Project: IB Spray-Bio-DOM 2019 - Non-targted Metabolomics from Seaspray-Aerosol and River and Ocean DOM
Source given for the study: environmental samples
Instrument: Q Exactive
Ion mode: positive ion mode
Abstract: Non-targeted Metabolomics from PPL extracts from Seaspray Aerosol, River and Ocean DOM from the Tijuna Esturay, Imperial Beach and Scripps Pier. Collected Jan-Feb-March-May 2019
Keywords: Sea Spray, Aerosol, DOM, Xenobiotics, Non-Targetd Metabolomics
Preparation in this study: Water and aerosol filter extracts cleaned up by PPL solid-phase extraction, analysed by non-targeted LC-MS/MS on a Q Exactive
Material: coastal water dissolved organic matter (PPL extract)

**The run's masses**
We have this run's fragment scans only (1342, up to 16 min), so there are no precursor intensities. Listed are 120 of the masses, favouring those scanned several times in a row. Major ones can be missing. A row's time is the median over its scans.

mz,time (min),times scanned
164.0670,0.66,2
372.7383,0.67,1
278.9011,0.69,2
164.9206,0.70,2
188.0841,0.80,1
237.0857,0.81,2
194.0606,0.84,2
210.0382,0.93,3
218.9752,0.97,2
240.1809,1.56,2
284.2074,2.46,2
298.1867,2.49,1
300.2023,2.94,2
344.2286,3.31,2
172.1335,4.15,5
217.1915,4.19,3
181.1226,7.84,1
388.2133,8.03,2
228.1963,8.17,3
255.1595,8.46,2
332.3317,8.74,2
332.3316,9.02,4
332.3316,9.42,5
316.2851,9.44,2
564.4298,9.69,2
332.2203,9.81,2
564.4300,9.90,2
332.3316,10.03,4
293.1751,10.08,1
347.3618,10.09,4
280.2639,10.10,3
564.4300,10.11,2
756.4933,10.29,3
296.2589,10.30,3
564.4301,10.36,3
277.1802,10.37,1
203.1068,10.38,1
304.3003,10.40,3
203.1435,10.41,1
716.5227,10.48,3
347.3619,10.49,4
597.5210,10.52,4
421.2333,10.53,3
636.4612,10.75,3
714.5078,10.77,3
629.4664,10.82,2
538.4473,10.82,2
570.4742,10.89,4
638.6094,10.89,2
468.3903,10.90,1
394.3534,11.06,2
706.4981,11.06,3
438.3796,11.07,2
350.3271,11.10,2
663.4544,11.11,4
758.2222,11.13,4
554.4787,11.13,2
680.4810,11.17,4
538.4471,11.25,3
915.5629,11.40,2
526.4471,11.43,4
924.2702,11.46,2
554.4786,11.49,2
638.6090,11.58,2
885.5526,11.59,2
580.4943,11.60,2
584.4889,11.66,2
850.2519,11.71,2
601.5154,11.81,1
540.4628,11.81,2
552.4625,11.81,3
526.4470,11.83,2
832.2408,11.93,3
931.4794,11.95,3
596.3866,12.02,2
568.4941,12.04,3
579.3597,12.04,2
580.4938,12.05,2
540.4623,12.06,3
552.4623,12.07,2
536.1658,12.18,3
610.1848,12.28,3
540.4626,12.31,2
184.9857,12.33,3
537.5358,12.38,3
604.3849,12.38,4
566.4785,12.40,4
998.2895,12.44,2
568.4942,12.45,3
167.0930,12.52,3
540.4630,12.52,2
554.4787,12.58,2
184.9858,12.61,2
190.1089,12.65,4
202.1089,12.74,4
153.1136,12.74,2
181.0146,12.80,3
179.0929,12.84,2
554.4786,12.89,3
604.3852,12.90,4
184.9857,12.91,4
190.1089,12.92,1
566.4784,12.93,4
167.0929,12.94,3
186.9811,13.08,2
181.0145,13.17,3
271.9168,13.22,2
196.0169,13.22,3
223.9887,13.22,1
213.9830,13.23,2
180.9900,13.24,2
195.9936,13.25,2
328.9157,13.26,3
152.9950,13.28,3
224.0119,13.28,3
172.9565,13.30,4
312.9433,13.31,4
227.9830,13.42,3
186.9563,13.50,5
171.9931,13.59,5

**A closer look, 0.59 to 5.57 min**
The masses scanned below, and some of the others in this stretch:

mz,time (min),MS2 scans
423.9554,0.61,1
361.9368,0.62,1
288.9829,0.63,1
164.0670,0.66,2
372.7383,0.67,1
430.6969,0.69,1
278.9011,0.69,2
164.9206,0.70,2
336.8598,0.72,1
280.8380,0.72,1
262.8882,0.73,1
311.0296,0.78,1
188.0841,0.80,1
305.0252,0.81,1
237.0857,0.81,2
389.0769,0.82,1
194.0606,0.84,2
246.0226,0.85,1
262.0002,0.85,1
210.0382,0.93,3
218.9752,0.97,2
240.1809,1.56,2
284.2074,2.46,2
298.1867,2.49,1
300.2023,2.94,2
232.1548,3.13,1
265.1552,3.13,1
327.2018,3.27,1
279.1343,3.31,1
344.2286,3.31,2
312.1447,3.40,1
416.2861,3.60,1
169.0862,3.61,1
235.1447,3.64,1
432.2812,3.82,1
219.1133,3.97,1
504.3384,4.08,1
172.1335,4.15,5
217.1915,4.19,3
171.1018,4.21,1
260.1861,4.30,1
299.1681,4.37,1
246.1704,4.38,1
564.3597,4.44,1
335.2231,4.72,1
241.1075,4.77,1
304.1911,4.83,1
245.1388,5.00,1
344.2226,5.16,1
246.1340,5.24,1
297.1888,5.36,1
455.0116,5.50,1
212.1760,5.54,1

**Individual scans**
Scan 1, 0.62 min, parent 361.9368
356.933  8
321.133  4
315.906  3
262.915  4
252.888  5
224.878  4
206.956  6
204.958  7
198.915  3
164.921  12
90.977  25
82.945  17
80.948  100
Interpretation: Reads as inorganic or metal-containing ion. Confidence 0.65.

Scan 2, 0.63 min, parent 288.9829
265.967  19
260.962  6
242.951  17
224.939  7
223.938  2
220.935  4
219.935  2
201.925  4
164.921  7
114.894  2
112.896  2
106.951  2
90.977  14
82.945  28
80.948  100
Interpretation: Reads as inorganic or metal-containing ion. Confidence 0.80.

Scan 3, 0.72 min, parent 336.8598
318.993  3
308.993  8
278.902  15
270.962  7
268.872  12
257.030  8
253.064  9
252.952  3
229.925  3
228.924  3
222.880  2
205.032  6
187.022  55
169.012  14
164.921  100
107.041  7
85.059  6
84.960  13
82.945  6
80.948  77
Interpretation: Reads as inorganic or metal-containing ion. A better scan would help confirm this. Confidence 0.78.

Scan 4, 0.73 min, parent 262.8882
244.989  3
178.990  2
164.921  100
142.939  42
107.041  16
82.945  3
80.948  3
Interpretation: Reads as inorganic or metal-containing ion. Confidence 0.80.

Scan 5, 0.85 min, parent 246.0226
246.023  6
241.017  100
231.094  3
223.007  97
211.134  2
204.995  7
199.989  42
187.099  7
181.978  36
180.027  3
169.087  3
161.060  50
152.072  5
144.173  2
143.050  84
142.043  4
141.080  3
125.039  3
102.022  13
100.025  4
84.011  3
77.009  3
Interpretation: Probably not a sample metabolite as such: calcium adduct ion, CaC6H12N3O3S+. Confidence 0.53.

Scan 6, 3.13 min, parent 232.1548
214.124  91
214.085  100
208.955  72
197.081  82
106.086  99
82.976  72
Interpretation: Tentative composition C11H22NO4+. A better scan would help confirm this.

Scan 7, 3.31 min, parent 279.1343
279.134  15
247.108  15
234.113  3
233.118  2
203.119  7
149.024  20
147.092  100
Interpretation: [M+H]+ of C14H18N2O4, probably alpha-ribazole, Cc1cc2ncn(C3OC(CO)C(O)C3O)c2cc1C. Confidence 0.78. Class: Nucleoside and nucleotide analogues.
Peak assignments:
m/z 147.092 C9H11N2+ from *n1cnc2cc(C)c(C)cc21
m/z 149.024 C8H5O3+
m/z 203.119 C12H15N2O+ (C2H4O3 lost)
m/z 247.108 C13H15N2O3+ (CH4O lost)
m/z 279.134 C14H19N2O4+ precursor
Ranked candidates for C14H18N2O4 [M+H]+:
78% alpha-ribazole, Cc1cc2ncn(C3OC(CO)C(O)C3O)c2cc1C
22% other

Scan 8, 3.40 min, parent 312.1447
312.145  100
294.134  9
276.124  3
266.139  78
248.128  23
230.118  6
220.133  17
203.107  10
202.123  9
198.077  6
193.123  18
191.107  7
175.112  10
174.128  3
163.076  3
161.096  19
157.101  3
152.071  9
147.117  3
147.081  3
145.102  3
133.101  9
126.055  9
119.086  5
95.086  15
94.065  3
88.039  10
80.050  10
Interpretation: Putatively 3-Pyrrolidineacetic acid, 2-carboxy-4-[(1Z,3E,5R)-5-carboxy-1-methyl-1,3-hexadien-1-yl]-, (2S,3S,4S)- (C15H21NO6, [M+H]+): CC(=CC=CC(C)C(=O)O)C1CNC(C(=O)O)C1CC(=O)O.
Peak assignments:
m/z 80.050 C5H6N+
m/z 88.039 C3H6NO2+
m/z 94.065 C6H8N+
m/z 95.086 C7H11+
m/z 119.086 C9H11+
m/z 126.055 C6H8NO2+
m/z 133.101 C10H13+
m/z 145.102 C11H13+
m/z 147.081 C10H11O+
m/z 147.117 C11H15+
m/z 152.071 C8H10NO2+
m/z 157.101 C12H13+
m/z 161.096 C11H13O+
m/z 163.076 C10H11O2+
m/z 174.128 C12H16N+
m/z 175.112 C12H15O+
m/z 191.107 C12H15O2+
m/z 193.123 C12H17O2+
m/z 198.077 C9H12NO4+
m/z 202.123 C13H16NO+
m/z 203.107 C13H15O2+
m/z 220.133 C13H18NO2+ (C2H4O4 lost)
m/z 230.118 C14H16NO2+
m/z 248.128 C14H18NO3+ (CH2O2 + H2O lost)
m/z 266.139 C14H20NO4+ (CH2O2 lost)
m/z 276.124 C15H18NO4+ (2 H2O lost)
m/z 294.134 C15H20NO5+ (H2O lost)
m/z 312.145 C15H22NO6+ precursor

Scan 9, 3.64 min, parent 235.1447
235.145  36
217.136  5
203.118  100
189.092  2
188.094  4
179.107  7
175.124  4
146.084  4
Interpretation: C13H19N2O2+; most likely C13H18N2O2 as [M+H]+. No structure assigned. Confidence 0.73.
Peak assignments:
m/z 179.107 C11H15O2+ (C2H4N2 lost)
m/z 203.118 C12H15N2O+ (CH4O lost)
m/z 235.145 C13H19N2O2+ precursor

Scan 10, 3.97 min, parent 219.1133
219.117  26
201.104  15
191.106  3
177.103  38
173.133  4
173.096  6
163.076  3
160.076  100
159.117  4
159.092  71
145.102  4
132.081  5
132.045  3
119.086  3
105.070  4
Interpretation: Tentatively N-Acetylserotonin, CC(=O)NCCc1c[nH]c2ccc(O)cc12 or a related isomer (C12H14N2O2, [M+H]+). Confidence 0.53. Class: Indoles and derivatives.
Peak assignments:
m/z 132.081 C9H10N+ (C3H5NO2 lost)
m/z 159.092 C10H11N2+ (C2H4O2 lost)
m/z 160.076 C10H10NO+ (C2H5NO lost)
m/z 177.103 C10H13N2O+ (C2H2O lost)
Ranked candidates for C12H14N2O2 [M+H]+:
10% N-Acetylserotonin, CC(=O)NCCc1c[nH]c2ccc(O)cc12
9% N-[2-(2-oxo-1,3-dihydroindol-3-yl)ethyl]acetamide, CC(=O)NCCC1C(=O)Nc2ccccc21
4% 1-acetyl-1,2,3,3a,8,8ahexahydropyrrolo[2,3-b]indol-3a-ol, CC(=O)N1CCC2(O)c3ccccc3NC12
77% other

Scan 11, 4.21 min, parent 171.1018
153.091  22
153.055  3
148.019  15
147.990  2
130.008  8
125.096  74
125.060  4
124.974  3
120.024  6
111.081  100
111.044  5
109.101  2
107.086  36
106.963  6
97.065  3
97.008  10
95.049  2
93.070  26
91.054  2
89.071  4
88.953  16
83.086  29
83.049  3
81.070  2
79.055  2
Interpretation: Level 3: related to the [M+H]+ ion of 3-phenyllactic acid, O=C(O)C(O)Cc1ccccc1, with +H4 (+4.0313 Da). So [M+H]+ of C9H14O3. The scaffold is a hypothesis.
Peak assignments:
m/z 79.055 C6H7+ (C3H8O3 lost)
m/z 81.070 C6H9+ (C3H6O3 lost)
m/z 83.086 C6H11+ (C3H4O3 lost)
m/z 91.054 C7H7+
m/z 93.070 C7H9+ (C2H6O3 lost)
m/z 107.086 C8H11+ (CH2O2 + H2O lost)
m/z 109.101 C8H13+ (CH2O3 lost)
m/z 111.081 C7H11O+ (C2H4O2 lost)
m/z 125.060 C7H9O2+ (C2H6O lost)
m/z 125.096 C8H13O+ (CH2O2 lost)
m/z 153.091 C9H13O2+ (H2O lost)

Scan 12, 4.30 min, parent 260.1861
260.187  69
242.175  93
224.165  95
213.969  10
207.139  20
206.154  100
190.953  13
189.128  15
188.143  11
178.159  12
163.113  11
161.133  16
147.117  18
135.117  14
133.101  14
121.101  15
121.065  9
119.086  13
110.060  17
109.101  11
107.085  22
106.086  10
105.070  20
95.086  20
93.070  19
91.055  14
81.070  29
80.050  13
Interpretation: The ion is C13H26NO4+. Confidence 0.99.
Peak assignments:
m/z 80.050 C5H6N+
m/z 81.070 C6H9+
m/z 91.055 C7H7+
m/z 93.070 C7H9+
m/z 95.086 C7H11+
m/z 105.070 C8H9+
m/z 106.086 C4H12NO2+
m/z 107.085 C8H11+
m/z 109.101 C8H13+
m/z 110.060 C6H8NO+
m/z 119.086 C9H11+
m/z 121.065 C8H9O+
m/z 121.101 C9H13+
m/z 133.101 C10H13+
m/z 135.117 C10H15+
m/z 147.117 C11H15+
m/z 161.133 C12H17+
m/z 163.113 C11H15O+
m/z 178.159 C12H20N+
m/z 189.128 C13H17O+
m/z 206.154 C13H20NO+ (3 H2O lost)
m/z 207.139 C13H19O2+ (2 H2O + NH3 lost)
m/z 224.165 C13H22NO2+ (2 H2O lost)
m/z 242.175 C13H24NO3+ (H2O lost)
m/z 260.187 C13H26NO4+ precursor

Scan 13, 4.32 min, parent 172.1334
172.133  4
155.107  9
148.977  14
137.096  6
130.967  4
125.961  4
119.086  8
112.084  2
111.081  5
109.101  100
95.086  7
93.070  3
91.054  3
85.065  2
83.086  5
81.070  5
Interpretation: The ion is C9H18NO2+. Confidence 1.00.
Peak assignments:
m/z 81.070 C6H9+ (C3H9NO2 lost)
m/z 83.086 C6H11+ (C3H7NO2 lost)
m/z 95.086 C7H11+ (C2H7NO2 lost)
m/z 109.101 C8H13+ (CH5NO2 lost)
m/z 111.081 C7H11O+ (C2H7NO lost)
m/z 119.086 C9H11+ (2 H2O + NH3 lost)
m/z 137.096 C9H13O+ (H2O + NH3 lost)
m/z 155.107 C9H15O2+ (NH3 lost)
m/z 172.133 C9H18NO2+ precursor

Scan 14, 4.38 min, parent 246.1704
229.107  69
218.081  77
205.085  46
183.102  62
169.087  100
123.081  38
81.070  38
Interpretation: Tentative composition C12H24NO4+. Confidence 0.85.
Peak assignments:
m/z 81.070 C6H9+
m/z 123.081 C8H11O+
m/z 169.087 C9H13O3+
m/z 183.102 C10H15O3+

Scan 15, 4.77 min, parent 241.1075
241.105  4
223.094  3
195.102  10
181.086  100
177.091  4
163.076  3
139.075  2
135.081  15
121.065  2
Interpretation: The ion is C12H17O5+. Confidence 1.00.
Peak assignments:
m/z 135.081 C9H11O+
m/z 181.086 C10H13O3+ (C2H4O2 lost)
m/z 195.102 C11H15O3+ (CH2O2 lost)
m/z 241.105 C12H17O5+ precursor

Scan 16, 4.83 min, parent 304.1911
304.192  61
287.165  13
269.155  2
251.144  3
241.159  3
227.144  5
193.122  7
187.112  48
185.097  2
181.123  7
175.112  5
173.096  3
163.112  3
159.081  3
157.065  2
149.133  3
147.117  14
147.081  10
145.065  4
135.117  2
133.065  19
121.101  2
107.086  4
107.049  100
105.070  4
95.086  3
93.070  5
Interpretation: The ion is C18H26NO3+. Confidence 0.99.
Peak assignments:
m/z 93.070 C7H9+
m/z 107.049 C7H7O+
m/z 133.065 C9H9O+
m/z 147.081 C10H11O+
m/z 147.117 C11H15+
m/z 175.112 C12H15O+
m/z 181.123 C11H17O2+
m/z 187.112 C13H15O+
m/z 193.122 C12H17O2+
m/z 227.144 C16H19O+ (C2H7NO2 lost)
m/z 287.165 C18H23O3+ (NH3 lost)
m/z 304.192 C18H26NO3+ precursor

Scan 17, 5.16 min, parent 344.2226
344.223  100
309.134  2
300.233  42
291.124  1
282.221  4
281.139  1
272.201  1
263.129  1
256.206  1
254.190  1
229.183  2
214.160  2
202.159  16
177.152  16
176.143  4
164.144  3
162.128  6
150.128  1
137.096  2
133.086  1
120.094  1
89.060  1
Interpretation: C21H30NO3+; most likely C21H29NO3 as [M+H]+. No structure assigned. Confidence 0.71. Class: Pyridines and derivatives.
Peak assignments:
m/z 137.096 C9H13O+
m/z 162.128 C11H16N+
m/z 164.144 C11H18N+
m/z 176.143 C12H18N+
m/z 177.152 C12H19N+•
m/z 202.159 C14H20N+
m/z 282.221 C20H28N+ (CH2O3 lost)
m/z 300.233 C20H30NO+ (CO2 lost)
m/z 344.223 C21H30NO3+ precursor

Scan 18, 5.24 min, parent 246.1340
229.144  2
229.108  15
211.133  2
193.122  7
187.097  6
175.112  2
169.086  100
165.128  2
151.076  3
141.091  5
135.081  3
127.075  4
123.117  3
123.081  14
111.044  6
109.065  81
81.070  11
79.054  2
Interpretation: The ion is C11H20NO5+. Confidence 1.00.
Peak assignments:
m/z 81.070 C6H9+
m/z 109.065 C7H9O+
m/z 111.044 C6H7O2+
m/z 123.081 C8H11O+
m/z 141.091 C8H13O2+
m/z 169.086 C9H13O3+ (C2H7NO2 lost)
m/z 187.097 C9H15O4+ (C2H5NO lost)
m/z 229.108 C11H17O5+ (NH3 lost)

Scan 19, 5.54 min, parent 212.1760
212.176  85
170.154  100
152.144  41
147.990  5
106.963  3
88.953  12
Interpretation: C11H22N3O+; most likely C11H21N3O as [M+H]+. No structure assigned. Confidence 0.81.
Peak assignments:
m/z 152.144 C10H18N+ (CH4N2O lost)
m/z 170.154 C10H20NO+ (CH2N2 lost)
m/z 212.176 C11H22N3O+ precursor

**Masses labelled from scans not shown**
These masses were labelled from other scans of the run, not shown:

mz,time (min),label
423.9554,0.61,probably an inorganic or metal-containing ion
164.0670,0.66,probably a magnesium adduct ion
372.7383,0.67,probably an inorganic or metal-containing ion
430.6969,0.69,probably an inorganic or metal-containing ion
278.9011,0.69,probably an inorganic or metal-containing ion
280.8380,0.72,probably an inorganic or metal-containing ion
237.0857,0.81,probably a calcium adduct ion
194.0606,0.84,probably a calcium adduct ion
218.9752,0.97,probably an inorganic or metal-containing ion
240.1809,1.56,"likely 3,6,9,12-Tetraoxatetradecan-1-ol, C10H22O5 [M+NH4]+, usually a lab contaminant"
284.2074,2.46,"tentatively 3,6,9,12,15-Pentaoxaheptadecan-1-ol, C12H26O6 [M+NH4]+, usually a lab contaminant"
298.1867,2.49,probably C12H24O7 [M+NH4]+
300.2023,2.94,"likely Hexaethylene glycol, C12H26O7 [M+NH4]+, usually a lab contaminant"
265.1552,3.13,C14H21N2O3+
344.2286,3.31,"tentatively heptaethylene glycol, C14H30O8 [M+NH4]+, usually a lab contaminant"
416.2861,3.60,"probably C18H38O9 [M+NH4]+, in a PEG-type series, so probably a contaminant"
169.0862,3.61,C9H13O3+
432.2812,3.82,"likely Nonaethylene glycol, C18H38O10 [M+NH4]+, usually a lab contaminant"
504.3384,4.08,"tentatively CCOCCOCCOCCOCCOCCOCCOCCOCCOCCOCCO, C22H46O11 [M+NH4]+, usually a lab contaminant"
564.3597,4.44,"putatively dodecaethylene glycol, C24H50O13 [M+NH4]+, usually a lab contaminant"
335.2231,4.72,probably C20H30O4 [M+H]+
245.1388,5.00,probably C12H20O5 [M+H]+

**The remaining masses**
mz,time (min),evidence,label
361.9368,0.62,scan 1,probably an inorganic or metal-containing ion
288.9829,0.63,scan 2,probably an inorganic or metal-containing ion
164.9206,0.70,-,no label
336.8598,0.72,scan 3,probably an inorganic or metal-containing ion
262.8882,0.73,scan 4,probably an inorganic or metal-containing ion
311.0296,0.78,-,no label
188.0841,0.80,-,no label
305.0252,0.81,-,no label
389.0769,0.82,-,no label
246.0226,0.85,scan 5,probably a calcium adduct ion
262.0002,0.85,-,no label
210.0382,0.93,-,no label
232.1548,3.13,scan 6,tentatively C11H22NO4+
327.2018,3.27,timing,"probably [M+H]+ of the molecule that gives 344.2286 (tentatively heptaethylene glycol), usually a lab contaminant"
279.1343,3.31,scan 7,"likely alpha-ribazole, C14H18N2O4 [M+H]+"
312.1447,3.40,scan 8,"putatively 3-Pyrrolidineacetic acid, 2-carboxy-4-[(1Z,3E,5R)-5-carboxy-1-methyl-1,3-hexadien-1-yl]-, (2S,3S,4S)-, C15H21NO6 [M+H]+"
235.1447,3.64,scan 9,probably C13H18N2O2 [M+H]+
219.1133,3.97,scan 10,"tentatively N-Acetylserotonin or an isomer, C12H14N2O2 [M+H]+"
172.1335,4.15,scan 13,C9H18NO2+
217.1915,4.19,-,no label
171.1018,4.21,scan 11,probably C9H14O3 [M+H]+
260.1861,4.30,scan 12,C13H26NO4+
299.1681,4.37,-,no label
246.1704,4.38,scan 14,tentatively C12H24NO4+
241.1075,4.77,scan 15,C12H17O5+
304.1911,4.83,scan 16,C18H26NO3+
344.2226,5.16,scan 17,probably C21H29NO3 [M+H]+
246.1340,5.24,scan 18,C11H20NO5+
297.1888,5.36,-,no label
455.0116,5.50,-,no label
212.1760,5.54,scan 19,probably C11H21N3O [M+H]+

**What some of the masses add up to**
- At 3.31 min, 2 masses probably come from one molecule, tentatively heptaethylene glycol (C14H30O8), usually a lab contaminant: 344.2286 [M+NH4]+ and 327.2018 [M+H]+.